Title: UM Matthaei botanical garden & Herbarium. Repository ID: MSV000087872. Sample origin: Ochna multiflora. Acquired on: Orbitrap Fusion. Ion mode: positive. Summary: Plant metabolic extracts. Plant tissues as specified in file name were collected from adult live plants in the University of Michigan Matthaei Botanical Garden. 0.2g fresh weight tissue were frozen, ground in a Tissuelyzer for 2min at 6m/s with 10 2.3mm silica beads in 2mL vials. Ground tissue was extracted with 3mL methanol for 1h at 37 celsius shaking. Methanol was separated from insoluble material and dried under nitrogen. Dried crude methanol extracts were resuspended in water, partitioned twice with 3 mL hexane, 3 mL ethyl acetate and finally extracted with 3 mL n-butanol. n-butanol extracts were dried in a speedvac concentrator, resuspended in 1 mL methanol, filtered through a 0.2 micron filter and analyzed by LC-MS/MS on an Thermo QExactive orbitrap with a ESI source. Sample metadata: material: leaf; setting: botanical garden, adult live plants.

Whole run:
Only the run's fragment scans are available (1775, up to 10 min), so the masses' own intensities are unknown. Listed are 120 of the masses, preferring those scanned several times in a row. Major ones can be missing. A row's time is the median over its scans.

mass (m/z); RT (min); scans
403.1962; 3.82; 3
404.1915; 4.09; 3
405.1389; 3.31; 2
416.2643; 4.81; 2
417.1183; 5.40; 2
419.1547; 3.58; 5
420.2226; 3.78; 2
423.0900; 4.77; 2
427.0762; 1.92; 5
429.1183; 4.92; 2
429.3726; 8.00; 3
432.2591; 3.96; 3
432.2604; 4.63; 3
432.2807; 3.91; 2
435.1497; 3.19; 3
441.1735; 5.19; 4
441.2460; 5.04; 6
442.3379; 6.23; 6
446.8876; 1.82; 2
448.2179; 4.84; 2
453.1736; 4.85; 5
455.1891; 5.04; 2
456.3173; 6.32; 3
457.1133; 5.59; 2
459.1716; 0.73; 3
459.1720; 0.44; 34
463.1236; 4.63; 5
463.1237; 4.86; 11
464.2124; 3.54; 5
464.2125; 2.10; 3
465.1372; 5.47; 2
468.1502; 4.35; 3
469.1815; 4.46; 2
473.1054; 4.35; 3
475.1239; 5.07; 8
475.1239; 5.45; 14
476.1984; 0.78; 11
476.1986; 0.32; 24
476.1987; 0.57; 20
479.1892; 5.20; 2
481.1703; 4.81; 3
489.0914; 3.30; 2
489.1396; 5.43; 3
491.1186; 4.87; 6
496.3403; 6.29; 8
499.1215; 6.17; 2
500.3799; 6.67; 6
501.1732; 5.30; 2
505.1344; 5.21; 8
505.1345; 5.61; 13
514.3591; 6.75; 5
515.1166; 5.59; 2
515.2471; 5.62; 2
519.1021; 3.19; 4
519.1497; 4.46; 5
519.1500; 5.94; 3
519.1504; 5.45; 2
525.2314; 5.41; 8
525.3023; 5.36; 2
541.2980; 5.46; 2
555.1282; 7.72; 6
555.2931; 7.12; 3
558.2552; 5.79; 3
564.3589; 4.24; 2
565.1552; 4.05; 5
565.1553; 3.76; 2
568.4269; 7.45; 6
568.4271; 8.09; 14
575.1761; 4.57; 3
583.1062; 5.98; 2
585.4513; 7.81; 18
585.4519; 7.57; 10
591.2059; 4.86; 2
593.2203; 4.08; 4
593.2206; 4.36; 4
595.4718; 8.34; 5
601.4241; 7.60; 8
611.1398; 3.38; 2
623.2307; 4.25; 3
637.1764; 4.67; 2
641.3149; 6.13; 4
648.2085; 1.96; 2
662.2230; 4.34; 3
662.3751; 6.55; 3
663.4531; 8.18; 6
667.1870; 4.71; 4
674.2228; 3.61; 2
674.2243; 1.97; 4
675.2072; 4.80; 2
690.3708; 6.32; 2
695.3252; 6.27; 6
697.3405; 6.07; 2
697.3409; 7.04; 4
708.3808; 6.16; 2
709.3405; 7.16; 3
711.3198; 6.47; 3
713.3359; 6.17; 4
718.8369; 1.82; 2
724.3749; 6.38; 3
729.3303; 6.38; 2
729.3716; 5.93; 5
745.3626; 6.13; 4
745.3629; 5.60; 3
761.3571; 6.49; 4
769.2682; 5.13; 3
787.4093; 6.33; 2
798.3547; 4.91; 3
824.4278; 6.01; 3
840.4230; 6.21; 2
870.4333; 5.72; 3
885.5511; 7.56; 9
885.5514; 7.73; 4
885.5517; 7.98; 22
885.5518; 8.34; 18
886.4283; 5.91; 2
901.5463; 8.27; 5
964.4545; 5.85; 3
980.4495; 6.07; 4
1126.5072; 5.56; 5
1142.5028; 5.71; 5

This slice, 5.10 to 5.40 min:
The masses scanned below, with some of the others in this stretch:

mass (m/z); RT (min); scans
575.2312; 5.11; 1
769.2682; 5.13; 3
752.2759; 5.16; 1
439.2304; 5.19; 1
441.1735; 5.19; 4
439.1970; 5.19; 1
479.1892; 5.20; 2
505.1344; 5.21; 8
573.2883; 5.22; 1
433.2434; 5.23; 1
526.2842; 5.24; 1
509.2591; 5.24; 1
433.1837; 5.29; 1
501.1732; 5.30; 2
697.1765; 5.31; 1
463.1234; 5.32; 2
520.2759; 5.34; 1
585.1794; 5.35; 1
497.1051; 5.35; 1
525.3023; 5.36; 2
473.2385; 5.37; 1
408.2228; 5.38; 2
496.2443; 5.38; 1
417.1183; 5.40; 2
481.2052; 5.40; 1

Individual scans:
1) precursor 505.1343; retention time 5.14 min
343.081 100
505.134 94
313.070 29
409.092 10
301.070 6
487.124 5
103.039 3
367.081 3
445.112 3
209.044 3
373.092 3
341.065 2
Likely formula C24H24O12 ([M+H]+, ion C24H25O12+). Estimated probability 0.96.
Assigned peaks:
  505.134: C24H25O12+ (precursor)
  487.124: C24H23O11+ (H2O lost)
  409.092: C22H17O8+
  343.081: C18H15O7+ (C6H10O5 lost)
  313.070: C17H13O6+ (C7H12O6 lost)
  301.070: C16H13O6+

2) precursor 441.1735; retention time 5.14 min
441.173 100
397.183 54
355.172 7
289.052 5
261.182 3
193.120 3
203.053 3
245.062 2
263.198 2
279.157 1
Likely formula C19H30O10 ([M+Na]+, ion C19H30NaO10+). Estimated probability 0.99.
Assigned peaks:
  441.173: C19H30NaO10+ (precursor)
  397.183: C18H30NaO8+ (CO2 lost)
  355.172: C16H28NaO7+ (C3H2O3 lost)
  289.052: C9H14NaO9+ (C10H16O lost)
  261.182: C15H26NaO2+ (C4H4O8 lost)
  203.053: C6H12NaO6+
  193.120: C10H18NaO2+

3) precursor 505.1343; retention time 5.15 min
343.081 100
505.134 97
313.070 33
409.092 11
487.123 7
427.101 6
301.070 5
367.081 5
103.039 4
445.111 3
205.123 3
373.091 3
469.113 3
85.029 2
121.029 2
Likely formula C24H24O12 ([M+H]+, ion C24H25O12+). Estimated probability 0.96.
Assigned peaks:
  505.134: C24H25O12+ (precursor)
  487.123: C24H23O11+ (H2O lost)
  409.092: C22H17O8+
  367.081: C20H15O7+ (C4H10O5 lost)
  343.081: C18H15O7+ (C6H10O5 lost)
  313.070: C17H13O6+ (C7H12O6 lost)
  301.070: C16H13O6+
  103.039: C4H7O3+

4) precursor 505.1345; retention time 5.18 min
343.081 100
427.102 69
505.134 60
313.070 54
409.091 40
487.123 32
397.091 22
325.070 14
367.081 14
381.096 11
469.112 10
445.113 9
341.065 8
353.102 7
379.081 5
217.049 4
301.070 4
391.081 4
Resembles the [M+H]+ spectrum of Swertiajaponin (COc1cc2oc(-c3ccc(O)c(O)c3)cc(=O)c2c(O)c1C1OC(CO)C(O)C(O)C1O, m/z 463.1235); the precursor differs by +C2H2O. That gives C24H24O12 ([M+H]+). The scaffold is a hypothesis.
Assigned peaks:
  505.134: C24H25O12+ (precursor)
  487.123: C24H23O11+ (H2O lost)
  469.112: C24H21O10+ (2 H2O lost)
  445.113: C22H21O10+ (C2H4O2 lost)
  427.102: C22H19O9+ (C2H6O3 lost)
  409.091: C22H17O8+
  397.091: C21H17O8+ (C3H8O4 lost)
  391.081: C22H15O7+
  381.096: C21H17O7+ (C3H8O5 lost)
  379.081: C21H15O7+
  367.081: C20H15O7+ (C4H10O5 lost)
  353.102: C20H17O6+ (C4H8O6 lost)
  343.081: C18H15O7+ (C6H10O5 lost)
  341.065: C18H13O7+ (C6H12O5 lost)
  325.070: C18H13O6+ (C6H12O6 lost)
  313.070: C17H13O6+ (C7H12O6 lost)
  301.070: C16H13O6+

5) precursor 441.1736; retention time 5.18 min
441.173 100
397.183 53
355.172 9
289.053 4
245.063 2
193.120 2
Likely formula C19H30O10 ([M+Na]+, ion C19H30NaO10+). Estimated probability 0.99.
Assigned peaks:
  441.173: C19H30NaO10+ (precursor)
  397.183: C18H30NaO8+ (CO2 lost)
  355.172: C16H28NaO7+ (C3H2O3 lost)
  289.053: C9H14NaO9+ (C10H16O lost)
  245.063: C8H14NaO7+ (C11H16O3 lost)
  193.120: C10H18NaO2+

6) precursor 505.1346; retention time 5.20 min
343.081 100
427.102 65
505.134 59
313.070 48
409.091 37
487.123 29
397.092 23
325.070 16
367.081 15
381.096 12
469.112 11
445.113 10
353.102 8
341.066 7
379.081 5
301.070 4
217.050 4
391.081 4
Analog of Swertiajaponin (COc1cc2oc(-c3ccc(O)c(O)c3)cc(=O)c2c(O)c1C1OC(CO)C(O)C(O)C1O); mass difference +42.0106, +C2H2O. So [M+H]+ of C24H24O12. The link is tentative.
Assigned peaks:
  505.134: C24H25O12+ (precursor)
  487.123: C24H23O11+ (H2O lost)
  469.112: C24H21O10+ (2 H2O lost)
  445.113: C22H21O10+ (C2H4O2 lost)
  427.102: C22H19O9+ (C2H6O3 lost)
  409.091: C22H17O8+
  397.092: C21H17O8+ (C3H8O4 lost)
  391.081: C22H15O7+
  379.081: C21H15O7+
  367.081: C20H15O7+ (C4H10O5 lost)
  353.102: C20H17O6+ (C4H8O6 lost)
  343.081: C18H15O7+ (C6H10O5 lost)
  341.066: C18H13O7+ (C6H12O5 lost)
  313.070: C17H13O6+ (C7H12O6 lost)
  301.070: C16H13O6+

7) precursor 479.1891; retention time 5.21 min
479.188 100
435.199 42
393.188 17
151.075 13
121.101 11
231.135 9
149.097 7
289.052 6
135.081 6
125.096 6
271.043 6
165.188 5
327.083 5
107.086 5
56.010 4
Ion formula probably C22H32NaO10+. Estimated probability 0.70.
Assigned peaks:
  479.188: C22H32NaO10+ (precursor)
  435.199: C21H32NaO8+ (CO2 lost)
  393.188: C19H30NaO7+ (C3H2O3 lost)
  271.043: C9H12NaO8+
  151.075: C9H11O2+
  149.097: C10H13O+
  135.081: C9H11O+
  125.096: C8H13O+
  121.101: C9H13+
  107.086: C8H11+

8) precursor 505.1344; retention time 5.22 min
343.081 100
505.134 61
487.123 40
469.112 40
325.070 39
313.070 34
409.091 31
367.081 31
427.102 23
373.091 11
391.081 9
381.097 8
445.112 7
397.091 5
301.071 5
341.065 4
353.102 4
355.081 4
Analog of Swertiajaponin (COc1cc2oc(-c3ccc(O)c(O)c3)cc(=O)c2c(O)c1C1OC(CO)C(O)C(O)C1O); mass difference +42.0106, +C2H2O. That gives C24H24O12 ([M+H]+). The formula is firmer than the structure.
Assigned peaks:
  505.134: C24H25O12+ (precursor)
  487.123: C24H23O11+ (H2O lost)
  469.112: C24H21O10+ (2 H2O lost)
  445.112: C22H21O10+ (C2H4O2 lost)
  427.102: C22H19O9+ (C2H6O3 lost)
  409.091: C22H17O8+
  397.091: C21H17O8+ (C3H8O4 lost)
  391.081: C22H15O7+
  381.097: C21H17O7+ (C3H8O5 lost)
  367.081: C20H15O7+ (C4H10O5 lost)
  355.081: C19H15O7+ (C5H10O5 lost)
  353.102: C20H17O6+ (C4H8O6 lost)
  343.081: C18H15O7+ (C6H10O5 lost)
  341.065: C18H13O7+ (C6H12O5 lost)
  325.070: C18H13O6+ (C6H12O6 lost)
  313.070: C17H13O6+ (C7H12O6 lost)
  301.071: C16H13O6+

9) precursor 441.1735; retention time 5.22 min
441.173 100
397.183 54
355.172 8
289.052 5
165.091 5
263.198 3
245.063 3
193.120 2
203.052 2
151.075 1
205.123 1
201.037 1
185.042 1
Likely formula C19H30O10 ([M+Na]+, ion C19H30NaO10+). Estimated probability 0.97.
Assigned peaks:
  441.173: C19H30NaO10+ (precursor)
  397.183: C18H30NaO8+ (CO2 lost)
  355.172: C16H28NaO7+ (C3H2O3 lost)
  263.198: C15H28NaO2+ (C4H2O8 lost)
  245.063: C8H14NaO7+ (C11H16O3 lost)
  165.091: C10H13O2+

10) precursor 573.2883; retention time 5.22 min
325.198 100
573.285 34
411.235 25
Neutral losses: C6H10O5 to 411.235. Tentative formulas, best first: C26H46NaO12+ 0.48. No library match.

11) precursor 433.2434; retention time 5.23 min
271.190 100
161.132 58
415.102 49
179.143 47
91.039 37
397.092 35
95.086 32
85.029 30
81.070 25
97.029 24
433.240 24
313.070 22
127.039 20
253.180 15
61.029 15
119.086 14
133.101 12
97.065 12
Ion formula probably C21H37O9+. Estimated probability 0.63.
Assigned peaks:
  433.240: C21H37O9+ (precursor)
  271.190: C15H27O4+ (C6H10O5 lost)
  253.180: C15H25O3+ (C6H12O6 lost)
  179.143: C12H19O+
  161.132: C12H17+
  133.101: C10H13+
  127.039: C6H7O3+
  119.086: C9H11+
  97.065: C6H9O+
  97.029: C5H5O2+
  95.086: C7H11+
  91.039: C3H7O3+
  85.029: C4H5O2+
  81.070: C6H9+
  61.029: C2H5O2+

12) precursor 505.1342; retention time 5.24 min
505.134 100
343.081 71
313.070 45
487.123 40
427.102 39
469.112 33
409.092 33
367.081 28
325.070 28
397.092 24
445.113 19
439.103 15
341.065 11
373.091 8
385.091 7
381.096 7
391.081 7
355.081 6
Likely formula C24H24O12 ([M+H]+, ion C24H25O12+). Estimated probability 0.99.
Assigned peaks:
  505.134: C24H25O12+ (precursor)
  487.123: C24H23O11+ (H2O lost)
  469.112: C24H21O10+ (2 H2O lost)
  445.113: C22H21O10+ (C2H4O2 lost)
  439.103: C23H19O9+
  427.102: C22H19O9+ (C2H6O3 lost)
  409.092: C22H17O8+
  397.092: C21H17O8+ (C3H8O4 lost)
  391.081: C22H15O7+
  385.091: C20H17O8+ (C4H8O4 lost)
  373.091: C19H17O8+ (C5H8O4 lost)
  367.081: C20H15O7+ (C4H10O5 lost)
  355.081: C19H15O7+ (C5H10O5 lost)
  343.081: C18H15O7+ (C6H10O5 lost)
  341.065: C18H13O7+ (C6H12O5 lost)
  325.070: C18H13O6+ (C6H12O6 lost)
  313.070: C17H13O6+ (C7H12O6 lost)

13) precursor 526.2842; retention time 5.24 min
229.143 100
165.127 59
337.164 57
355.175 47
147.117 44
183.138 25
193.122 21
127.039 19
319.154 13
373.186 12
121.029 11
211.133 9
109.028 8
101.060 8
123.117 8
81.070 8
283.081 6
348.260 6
Low-mass fragments fit 147.117 C11H15+, 127.039 C6H7O3+, 123.117 C9H15+, 109.028 C6H5O2+, 101.060 C5H9O2+, 81.070 C6H9+. Formula: undetermined. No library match.

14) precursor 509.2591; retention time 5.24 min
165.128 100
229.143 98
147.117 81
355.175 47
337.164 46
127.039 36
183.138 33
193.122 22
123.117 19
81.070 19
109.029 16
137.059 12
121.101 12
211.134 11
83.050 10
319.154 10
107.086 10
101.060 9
Ion formula probably C24H37N4O8+. Estimated probability 0.60.
Assigned peaks:
  355.175: C18H27O7+ (C6H10N4O lost)
  319.154: C18H23O5+ (C6H14N4O3 lost)
  229.143: C12H21O4+
  211.134: C12H19O3+
  193.122: C12H17O2+
  183.138: C11H19O2+
  165.128: C11H17O+
  147.117: C11H15+
  137.059: C8H9O2+
  127.039: C6H7O3+
  123.117: C9H15+
  121.101: C9H13+
  109.029: C6H5O2+
  107.086: C8H11+
  101.060: C5H9O2+
  83.050: C5H7O+
  81.070: C6H9+

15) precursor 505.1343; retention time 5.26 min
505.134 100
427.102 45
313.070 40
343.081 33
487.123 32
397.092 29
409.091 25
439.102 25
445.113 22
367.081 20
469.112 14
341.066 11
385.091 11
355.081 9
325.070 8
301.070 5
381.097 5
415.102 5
Likely formula C24H24O12 ([M+H]+, ion C24H25O12+). Estimated probability 0.99.
Assigned peaks:
  505.134: C24H25O12+ (precursor)
  487.123: C24H23O11+ (H2O lost)
  469.112: C24H21O10+ (2 H2O lost)
  445.113: C22H21O10+ (C2H4O2 lost)
  439.102: C23H19O9+
  427.102: C22H19O9+ (C2H6O3 lost)
  415.102: C21H19O9+ (C3H6O3 lost)
  409.091: C22H17O8+
  397.092: C21H17O8+ (C3H8O4 lost)
  385.091: C20H17O8+ (C4H8O4 lost)
  381.097: C21H17O7+ (C3H8O5 lost)
  367.081: C20H15O7+ (C4H10O5 lost)
  355.081: C19H15O7+ (C5H10O5 lost)
  343.081: C18H15O7+ (C6H10O5 lost)
  341.066: C18H13O7+ (C6H12O5 lost)
  325.070: C18H13O6+ (C6H12O6 lost)
  313.070: C17H13O6+ (C7H12O6 lost)

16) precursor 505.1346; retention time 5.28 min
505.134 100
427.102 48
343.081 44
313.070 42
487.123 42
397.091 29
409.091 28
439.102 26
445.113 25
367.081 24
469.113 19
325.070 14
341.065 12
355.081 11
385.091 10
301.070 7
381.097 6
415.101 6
Likely formula C24H24O12 ([M+H]+, ion C24H25O12+). Estimated probability 0.99.
Assigned peaks:
  505.134: C24H25O12+ (precursor)
  487.123: C24H23O11+ (H2O lost)
  469.113: C24H21O10+ (2 H2O lost)
  445.113: C22H21O10+ (C2H4O2 lost)
  439.102: C23H19O9+
  427.102: C22H19O9+ (C2H6O3 lost)
  409.091: C22H17O8+
  397.091: C21H17O8+ (C3H8O4 lost)
  381.097: C21H17O7+ (C3H8O5 lost)
  367.081: C20H15O7+ (C4H10O5 lost)
  355.081: C19H15O7+ (C5H10O5 lost)
  343.081: C18H15O7+ (C6H10O5 lost)
  341.065: C18H13O7+ (C6H12O5 lost)
  325.070: C18H13O6+ (C6H12O6 lost)
  313.070: C17H13O6+ (C7H12O6 lost)

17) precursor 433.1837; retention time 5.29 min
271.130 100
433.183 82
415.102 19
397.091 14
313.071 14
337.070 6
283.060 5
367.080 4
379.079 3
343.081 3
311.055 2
Ion formula probably C21H30NaO8+. Estimated probability 0.61.
Assigned peaks:
  433.183: C21H30NaO8+ (precursor)
  271.130: C15H20NaO3+ (C6H10O5 lost)

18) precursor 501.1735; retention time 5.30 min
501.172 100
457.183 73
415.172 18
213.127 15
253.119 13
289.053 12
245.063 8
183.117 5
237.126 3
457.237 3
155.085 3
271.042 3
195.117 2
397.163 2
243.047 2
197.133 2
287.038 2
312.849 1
Likely formula C24H30O10 ([M+Na]+, ion C24H30NaO10+). Estimated probability 0.96.
Assigned peaks:
  501.172: C24H30NaO10+ (precursor)
  457.183: C23H30NaO8+ (CO2 lost)
  415.172: C21H28NaO7+ (C3H2O3 lost)
  289.053: C9H14NaO9+
  253.119: C15H18NaO2+
  245.063: C8H14NaO7+
  237.126: C15H18NaO+
  213.127: C15H17O+
  183.117: C14H15+

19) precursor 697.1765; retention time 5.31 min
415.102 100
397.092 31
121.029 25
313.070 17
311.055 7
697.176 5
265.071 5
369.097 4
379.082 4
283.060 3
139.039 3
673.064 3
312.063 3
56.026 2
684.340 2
Ion formula probably C34H33O16+. Estimated probability 0.80.
Assigned peaks:
  697.176: C34H33O16+ (precursor)
  415.102: C21H19O9+
  397.092: C21H17O8+
  311.055: C17H11O6+
  265.071: C13H13O6+
  121.029: C7H5O2+

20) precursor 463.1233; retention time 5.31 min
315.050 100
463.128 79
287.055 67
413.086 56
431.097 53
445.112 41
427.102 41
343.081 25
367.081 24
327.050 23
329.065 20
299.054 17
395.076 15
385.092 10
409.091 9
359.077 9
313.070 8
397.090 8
Neutral losses: CH4O to 431.097, 2 H2O to 427.102. Formula: undetermined. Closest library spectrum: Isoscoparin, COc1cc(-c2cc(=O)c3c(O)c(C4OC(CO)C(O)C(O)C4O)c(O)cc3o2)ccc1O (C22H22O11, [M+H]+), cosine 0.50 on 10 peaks; too weak to name it.

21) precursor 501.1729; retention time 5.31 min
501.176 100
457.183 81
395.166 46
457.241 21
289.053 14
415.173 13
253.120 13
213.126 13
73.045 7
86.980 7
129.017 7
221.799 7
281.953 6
Ion formula probably C24H30NaO10+. Estimated probability 0.79.
Assigned peaks:
  501.176: C24H30NaO10+ (precursor)
  457.183: C23H30NaO8+ (CO2 lost)
  415.173: C21H28NaO7+ (C3H2O3 lost)
  289.053: C9H14NaO9+
  253.120: C15H18NaO2+
  213.126: C13H18NaO+
  129.017: C3H6NaO4+

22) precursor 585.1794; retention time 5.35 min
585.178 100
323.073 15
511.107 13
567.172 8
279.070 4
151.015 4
Ion formula probably C24H34NaO15+. Estimated probability 0.62.
Assigned peaks:
  585.178: C24H34NaO15+ (precursor)
  567.172: C24H32NaO14+ (H2O lost)
  511.107: C20H24NaO14+ (C4H10O lost)
  323.073: C13H16NaO8+
  279.070: C8H16NaO9+

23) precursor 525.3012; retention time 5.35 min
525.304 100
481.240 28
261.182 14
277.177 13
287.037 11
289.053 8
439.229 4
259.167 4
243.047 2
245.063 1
Likely formula C26H46O9 ([M+Na]+, ion C26H46NaO9+). Estimated probability 0.75.
Assigned peaks:
  525.304: C26H46NaO9+ (precursor)
  481.240: C23H38NaO9+ (C3H8 lost)
  289.053: C9H14NaO9+
  287.037: C9H12NaO9+
  277.177: C15H26NaO3+
  261.182: C15H26NaO2+
  259.167: C15H24NaO2+
  243.047: C8H12NaO7+

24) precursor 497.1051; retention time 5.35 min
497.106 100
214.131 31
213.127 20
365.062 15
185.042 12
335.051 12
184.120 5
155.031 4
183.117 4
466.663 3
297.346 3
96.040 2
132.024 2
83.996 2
The ion is C23H22NaO11+. This ion alone may not settle the call.

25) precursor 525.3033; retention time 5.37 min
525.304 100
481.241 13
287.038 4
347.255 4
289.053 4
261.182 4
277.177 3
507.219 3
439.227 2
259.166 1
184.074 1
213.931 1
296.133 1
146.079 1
Ion formula probably C26H46NaO9+. Estimated probability 0.53.
Assigned peaks:
  525.304: C26H46NaO9+ (precursor)
  481.241: C23H38NaO9+ (C3H8 lost)
  289.053: C9H14NaO9+
  287.038: C9H12NaO9+
  277.177: C15H26NaO3+
  261.182: C15H26NaO2+
  259.166: C15H24NaO2+

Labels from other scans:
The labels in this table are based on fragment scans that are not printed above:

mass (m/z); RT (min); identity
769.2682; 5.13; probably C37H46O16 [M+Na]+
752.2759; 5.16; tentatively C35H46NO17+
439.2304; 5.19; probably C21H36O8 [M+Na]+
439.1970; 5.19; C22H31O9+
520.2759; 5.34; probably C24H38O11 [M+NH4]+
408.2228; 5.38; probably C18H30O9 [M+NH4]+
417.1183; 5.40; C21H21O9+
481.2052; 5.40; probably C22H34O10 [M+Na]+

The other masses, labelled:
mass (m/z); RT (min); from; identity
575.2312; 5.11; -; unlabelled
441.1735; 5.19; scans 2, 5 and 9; probably C19H30O10 [M+Na]+
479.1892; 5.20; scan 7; tentatively C22H32NaO10+
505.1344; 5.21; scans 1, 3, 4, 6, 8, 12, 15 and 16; probably C24H24O12 [M+H]+
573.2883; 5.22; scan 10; unlabelled
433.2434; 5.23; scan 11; tentatively C21H37O9+
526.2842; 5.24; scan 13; unlabelled
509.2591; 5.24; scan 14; tentatively C24H37N4O8+
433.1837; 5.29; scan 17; tentatively C21H30NaO8+
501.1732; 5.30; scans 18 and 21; probably C24H30O10 [M+Na]+
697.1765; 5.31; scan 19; tentatively C34H33O16+
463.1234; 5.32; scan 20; unlabelled
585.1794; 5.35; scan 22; tentatively C24H34NaO15+
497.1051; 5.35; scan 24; probably C23H22NaO11+
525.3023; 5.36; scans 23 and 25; probably C26H46O9 [M+Na]+
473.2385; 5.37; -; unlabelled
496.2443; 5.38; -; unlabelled